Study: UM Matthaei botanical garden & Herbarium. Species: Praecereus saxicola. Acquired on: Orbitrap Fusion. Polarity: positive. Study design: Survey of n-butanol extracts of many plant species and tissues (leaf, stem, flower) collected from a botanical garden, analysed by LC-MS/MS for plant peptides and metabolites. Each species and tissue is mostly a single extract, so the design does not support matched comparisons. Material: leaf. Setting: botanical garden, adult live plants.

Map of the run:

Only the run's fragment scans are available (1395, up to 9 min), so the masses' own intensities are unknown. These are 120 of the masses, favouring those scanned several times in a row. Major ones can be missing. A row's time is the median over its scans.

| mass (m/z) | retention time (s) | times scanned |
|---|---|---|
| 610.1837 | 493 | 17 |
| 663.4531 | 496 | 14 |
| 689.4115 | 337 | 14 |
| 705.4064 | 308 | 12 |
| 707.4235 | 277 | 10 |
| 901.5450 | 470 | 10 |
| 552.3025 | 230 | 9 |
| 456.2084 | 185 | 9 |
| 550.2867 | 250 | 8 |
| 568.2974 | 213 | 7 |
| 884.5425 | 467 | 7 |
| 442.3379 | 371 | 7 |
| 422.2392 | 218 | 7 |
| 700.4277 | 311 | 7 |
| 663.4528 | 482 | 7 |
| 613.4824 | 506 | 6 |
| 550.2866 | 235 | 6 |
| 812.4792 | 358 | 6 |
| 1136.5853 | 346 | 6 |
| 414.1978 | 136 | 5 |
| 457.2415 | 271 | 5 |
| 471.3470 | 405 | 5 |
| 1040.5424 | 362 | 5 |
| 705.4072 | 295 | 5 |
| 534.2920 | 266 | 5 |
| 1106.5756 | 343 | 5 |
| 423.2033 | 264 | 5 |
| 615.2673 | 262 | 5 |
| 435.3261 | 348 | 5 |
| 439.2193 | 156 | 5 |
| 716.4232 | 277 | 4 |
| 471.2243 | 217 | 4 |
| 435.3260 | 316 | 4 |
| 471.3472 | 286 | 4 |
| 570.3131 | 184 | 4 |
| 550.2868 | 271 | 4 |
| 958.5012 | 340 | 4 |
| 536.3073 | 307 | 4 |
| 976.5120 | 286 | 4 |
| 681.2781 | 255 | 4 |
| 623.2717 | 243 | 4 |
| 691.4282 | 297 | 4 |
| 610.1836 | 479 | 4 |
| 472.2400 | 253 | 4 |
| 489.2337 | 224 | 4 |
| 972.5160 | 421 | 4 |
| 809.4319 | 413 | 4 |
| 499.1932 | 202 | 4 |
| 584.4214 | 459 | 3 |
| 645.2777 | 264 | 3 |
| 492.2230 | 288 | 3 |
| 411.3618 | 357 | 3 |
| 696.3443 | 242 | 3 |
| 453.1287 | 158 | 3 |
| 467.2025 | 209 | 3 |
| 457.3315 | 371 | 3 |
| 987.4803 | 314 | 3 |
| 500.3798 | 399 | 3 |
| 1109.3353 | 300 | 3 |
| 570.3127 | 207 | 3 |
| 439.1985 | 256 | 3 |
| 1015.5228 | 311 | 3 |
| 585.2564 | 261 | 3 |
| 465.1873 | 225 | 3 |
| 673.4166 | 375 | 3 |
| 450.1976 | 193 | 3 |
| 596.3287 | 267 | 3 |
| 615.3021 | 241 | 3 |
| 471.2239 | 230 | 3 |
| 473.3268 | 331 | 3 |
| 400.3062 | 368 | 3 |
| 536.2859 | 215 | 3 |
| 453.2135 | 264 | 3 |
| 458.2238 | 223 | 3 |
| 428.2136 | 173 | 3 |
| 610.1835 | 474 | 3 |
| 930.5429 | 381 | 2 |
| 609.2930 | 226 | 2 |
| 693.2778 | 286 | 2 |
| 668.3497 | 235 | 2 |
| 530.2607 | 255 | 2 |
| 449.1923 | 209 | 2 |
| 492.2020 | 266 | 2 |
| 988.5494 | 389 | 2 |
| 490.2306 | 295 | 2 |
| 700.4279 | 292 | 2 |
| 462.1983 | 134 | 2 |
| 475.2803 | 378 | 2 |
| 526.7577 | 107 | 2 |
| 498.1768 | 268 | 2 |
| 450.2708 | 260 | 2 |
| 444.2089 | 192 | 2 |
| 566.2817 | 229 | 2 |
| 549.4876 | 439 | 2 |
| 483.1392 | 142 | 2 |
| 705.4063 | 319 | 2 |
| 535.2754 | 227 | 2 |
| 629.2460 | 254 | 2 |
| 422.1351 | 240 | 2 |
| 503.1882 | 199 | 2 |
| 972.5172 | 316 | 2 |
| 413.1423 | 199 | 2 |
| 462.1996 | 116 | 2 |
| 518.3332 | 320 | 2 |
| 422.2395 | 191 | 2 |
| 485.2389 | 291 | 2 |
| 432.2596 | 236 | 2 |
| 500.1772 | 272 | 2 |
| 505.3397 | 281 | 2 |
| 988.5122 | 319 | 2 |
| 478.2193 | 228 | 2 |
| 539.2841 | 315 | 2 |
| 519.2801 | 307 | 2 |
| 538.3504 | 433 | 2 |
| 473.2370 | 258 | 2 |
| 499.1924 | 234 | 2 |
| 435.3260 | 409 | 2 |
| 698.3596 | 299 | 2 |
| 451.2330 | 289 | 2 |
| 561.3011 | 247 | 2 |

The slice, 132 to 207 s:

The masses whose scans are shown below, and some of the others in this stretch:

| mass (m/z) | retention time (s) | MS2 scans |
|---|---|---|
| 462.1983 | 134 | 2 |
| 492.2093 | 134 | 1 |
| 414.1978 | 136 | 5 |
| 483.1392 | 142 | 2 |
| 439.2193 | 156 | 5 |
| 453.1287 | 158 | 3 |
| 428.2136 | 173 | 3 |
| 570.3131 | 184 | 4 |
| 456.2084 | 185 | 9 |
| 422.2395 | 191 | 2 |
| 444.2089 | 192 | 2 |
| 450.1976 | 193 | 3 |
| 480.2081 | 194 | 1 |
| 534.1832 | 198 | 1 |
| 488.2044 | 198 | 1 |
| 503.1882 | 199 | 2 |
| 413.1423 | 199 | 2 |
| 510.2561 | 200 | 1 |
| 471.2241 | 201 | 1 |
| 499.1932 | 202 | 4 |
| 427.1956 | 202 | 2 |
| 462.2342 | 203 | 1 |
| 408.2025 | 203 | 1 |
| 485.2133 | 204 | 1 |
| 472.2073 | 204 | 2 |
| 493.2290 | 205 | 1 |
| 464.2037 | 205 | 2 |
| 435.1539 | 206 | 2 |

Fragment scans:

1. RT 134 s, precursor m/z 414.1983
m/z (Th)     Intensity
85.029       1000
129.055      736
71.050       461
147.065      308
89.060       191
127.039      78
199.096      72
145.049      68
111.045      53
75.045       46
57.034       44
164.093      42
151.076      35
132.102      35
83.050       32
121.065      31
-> By mass alone: 147.065 C6H11O4+, 145.049 C6H9O4+, 129.055 C6H9O3+, 127.039 C6H7O3+.

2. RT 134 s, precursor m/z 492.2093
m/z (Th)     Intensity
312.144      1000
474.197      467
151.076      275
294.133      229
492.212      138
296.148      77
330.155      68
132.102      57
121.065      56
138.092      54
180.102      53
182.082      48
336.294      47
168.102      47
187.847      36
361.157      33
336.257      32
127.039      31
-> By mass alone: 151.076 C9H11O2+, 138.092 C8H12NO+, 132.102 C6H14NO2+, 121.065 C8H9O+.

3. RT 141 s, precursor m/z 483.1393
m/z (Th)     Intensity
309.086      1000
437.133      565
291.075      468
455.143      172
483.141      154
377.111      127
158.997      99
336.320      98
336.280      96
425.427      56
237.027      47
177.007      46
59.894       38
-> Formula candidates: C24H28BrN4O2+, score 0.14.

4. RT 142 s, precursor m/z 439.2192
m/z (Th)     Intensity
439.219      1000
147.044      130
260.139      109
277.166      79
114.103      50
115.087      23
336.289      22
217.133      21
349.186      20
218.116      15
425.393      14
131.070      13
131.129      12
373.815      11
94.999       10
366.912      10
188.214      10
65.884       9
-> Ion C20H31N4O7+, likely [M+H]+ of C20H30N4O7; structure open. Likely class: Organooxygen compounds.
Ranked candidates for C20H30N4O7 [M+H]+:
- N=C(N)NCCCCNC(=O)C=Cc1ccc(OC2OC(CO)C(O)C(O)C2O)cc1 (in silico) 0.21
- something else 0.79

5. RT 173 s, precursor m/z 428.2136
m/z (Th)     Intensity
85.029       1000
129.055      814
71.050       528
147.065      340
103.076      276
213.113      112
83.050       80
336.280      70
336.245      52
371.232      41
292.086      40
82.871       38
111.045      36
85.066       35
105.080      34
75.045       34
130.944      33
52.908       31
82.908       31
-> Ion C17H34NO11+, likely [M+NH4]+ of C17H30O11; structure open.

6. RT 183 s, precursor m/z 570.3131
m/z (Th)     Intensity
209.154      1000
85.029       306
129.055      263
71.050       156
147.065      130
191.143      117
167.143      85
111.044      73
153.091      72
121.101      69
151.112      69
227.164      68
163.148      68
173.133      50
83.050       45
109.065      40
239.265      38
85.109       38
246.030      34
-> Best ion formula, uncertain: C25H48NO13+.

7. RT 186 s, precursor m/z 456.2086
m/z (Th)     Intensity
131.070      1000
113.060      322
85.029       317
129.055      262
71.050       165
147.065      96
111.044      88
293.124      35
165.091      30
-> Ion C18H34NO12+, likely [M+NH4]+ of C18H30O12; structure open.

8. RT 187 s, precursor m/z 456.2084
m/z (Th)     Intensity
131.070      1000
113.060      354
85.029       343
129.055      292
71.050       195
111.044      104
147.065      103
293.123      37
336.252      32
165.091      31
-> Ion C18H34NO12+, likely [M+NH4]+ of C18H30O12; structure open.

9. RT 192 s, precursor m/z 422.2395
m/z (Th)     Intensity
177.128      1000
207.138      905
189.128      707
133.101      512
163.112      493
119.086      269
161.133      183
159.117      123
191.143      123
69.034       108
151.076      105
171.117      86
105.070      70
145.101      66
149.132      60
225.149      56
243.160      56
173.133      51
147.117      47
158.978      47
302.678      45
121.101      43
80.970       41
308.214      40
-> The ion is C19H36NO9+.

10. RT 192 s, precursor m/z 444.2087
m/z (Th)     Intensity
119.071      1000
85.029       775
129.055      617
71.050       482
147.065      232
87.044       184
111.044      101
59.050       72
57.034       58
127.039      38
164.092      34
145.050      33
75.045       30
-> By mass alone: 147.065 C6H11O4+, 129.055 C6H9O3+, 119.071 C5H11O3+, 111.044 C6H7O2+, 87.044 C4H7O2+.

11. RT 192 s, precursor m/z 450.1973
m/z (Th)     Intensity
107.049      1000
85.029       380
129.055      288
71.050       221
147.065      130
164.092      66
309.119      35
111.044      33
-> Ion C19H32NO11+, likely [M+NH4]+ of C19H28O11; structure open. Likely class: Organooxygen compounds.

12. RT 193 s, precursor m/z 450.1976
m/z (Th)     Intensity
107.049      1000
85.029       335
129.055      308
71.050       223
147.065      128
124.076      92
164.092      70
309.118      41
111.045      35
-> Ion C19H32NO11+, likely [M+NH4]+ of C19H28O11; structure open. Likely class: Organooxygen compounds.

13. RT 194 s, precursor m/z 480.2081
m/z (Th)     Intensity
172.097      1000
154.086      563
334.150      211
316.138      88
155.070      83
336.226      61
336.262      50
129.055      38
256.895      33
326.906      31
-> Neutral losses: C6H10O4 to 334.150. Best ion formula, uncertain: C20H34NO12+.

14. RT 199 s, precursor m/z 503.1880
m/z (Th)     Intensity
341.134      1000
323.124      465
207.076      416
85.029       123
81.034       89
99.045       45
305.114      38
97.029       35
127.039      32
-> Ion C21H31N2O12+, likely [M+H]+ of C21H30N2O12; structure open.

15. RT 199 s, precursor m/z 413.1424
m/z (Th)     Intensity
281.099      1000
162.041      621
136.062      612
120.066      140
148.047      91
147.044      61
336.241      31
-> Neutral losses: C5H8O4 to 281.099. [M+H]+ of C15H20N6O8, probably N6-Threonylcarbamoyladenosine, CC(O)C(NC(=O)Nc1ncnc2c1ncn2C1OC(CO)C(O)C1O)C(=O)O. Likely class: Purine nucleosides.
Ranked candidates for C15H20N6O8 [M+H]+:
- N6-Threonylcarbamoyladenosine, CC(O)C(NC(=O)Nc1ncnc2c1ncn2C1OC(CO)C(O)C1O)C(=O)O 0.75
- something else 0.25

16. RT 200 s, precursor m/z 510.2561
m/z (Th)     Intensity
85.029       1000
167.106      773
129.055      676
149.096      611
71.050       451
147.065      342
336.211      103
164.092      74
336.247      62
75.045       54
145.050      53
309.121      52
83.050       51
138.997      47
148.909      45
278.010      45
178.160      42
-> Ion C22H40NO12+, likely [M+NH4]+ of C22H36O12; structure open.

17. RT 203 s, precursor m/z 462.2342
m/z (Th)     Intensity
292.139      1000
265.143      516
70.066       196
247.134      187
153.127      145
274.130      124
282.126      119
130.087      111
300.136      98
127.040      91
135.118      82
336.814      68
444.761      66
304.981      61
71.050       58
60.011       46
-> The ion is C21H36NO10+. A better scan would help confirm this.

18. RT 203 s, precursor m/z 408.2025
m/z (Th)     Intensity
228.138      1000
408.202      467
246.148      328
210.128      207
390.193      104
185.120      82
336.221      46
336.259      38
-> Neutral losses: H2O to 390.193, C6H12O6 to 228.138. Formula candidates: C21H30NO7+, score 0.48.

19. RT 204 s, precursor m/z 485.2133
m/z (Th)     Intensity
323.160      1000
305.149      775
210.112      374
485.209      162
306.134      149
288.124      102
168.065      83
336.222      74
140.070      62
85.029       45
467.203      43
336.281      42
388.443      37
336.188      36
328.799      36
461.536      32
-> Neutral losses: C6H10O5 to 323.160, C6H12O6 to 305.149. By mass alone: 168.065 C8H10NO3+, 140.070 C7H10NO2+. Formula candidates: C22H33N2O10+, score 0.53.

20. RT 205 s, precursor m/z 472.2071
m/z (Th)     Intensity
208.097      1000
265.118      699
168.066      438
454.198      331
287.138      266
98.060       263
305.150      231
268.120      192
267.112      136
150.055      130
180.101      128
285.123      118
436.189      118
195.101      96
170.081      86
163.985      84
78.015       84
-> Neutral losses: H2O to 454.198. By mass alone: 170.081 C8H12NO3+, 168.066 C8H10NO3+, 98.060 C5H8NO+. Formula candidates: C24H30N3O7+, score 0.48.

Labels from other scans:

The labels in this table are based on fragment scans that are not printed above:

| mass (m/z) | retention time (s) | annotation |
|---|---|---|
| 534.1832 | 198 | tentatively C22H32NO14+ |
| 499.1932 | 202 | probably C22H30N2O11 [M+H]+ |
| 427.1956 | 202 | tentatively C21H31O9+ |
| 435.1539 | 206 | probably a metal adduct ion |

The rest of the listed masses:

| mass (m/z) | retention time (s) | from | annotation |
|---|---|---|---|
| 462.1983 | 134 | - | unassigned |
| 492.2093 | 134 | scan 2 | unassigned |
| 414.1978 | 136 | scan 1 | unassigned |
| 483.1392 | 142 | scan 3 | unassigned |
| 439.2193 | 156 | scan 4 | probably C20H30N4O7 [M+H]+ |
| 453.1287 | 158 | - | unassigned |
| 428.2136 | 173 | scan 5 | probably C17H30O11 [M+NH4]+ |
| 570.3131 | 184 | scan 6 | tentatively C25H48NO13+ |
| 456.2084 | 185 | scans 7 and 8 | probably C18H30O12 [M+NH4]+ |
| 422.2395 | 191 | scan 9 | C19H36NO9+ |
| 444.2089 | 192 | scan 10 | unassigned |
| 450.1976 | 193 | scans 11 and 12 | probably C19H28O11 [M+NH4]+ |
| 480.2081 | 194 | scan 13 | tentatively C20H34NO12+ |
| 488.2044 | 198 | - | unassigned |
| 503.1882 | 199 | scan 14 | probably C21H30N2O12 [M+H]+ |
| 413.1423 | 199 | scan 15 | likely N6-Threonylcarbamoyladenosine, C15H20N6O8 [M+H]+ |
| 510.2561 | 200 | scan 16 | probably C22H36O12 [M+NH4]+ |
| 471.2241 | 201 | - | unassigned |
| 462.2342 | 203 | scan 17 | probably C21H36NO10+ |
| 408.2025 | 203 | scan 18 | unassigned |
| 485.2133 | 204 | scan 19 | unassigned |
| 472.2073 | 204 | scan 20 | unassigned |
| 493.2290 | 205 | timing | probably [M+H]+ of the molecule that gives 510.2561 (C22H36O12) |
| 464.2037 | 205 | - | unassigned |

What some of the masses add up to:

- At 200 s, 2 masses probably come from one molecule, C22H36O12: 510.2561 [M+NH4]+ and 493.2290 [M+H]+.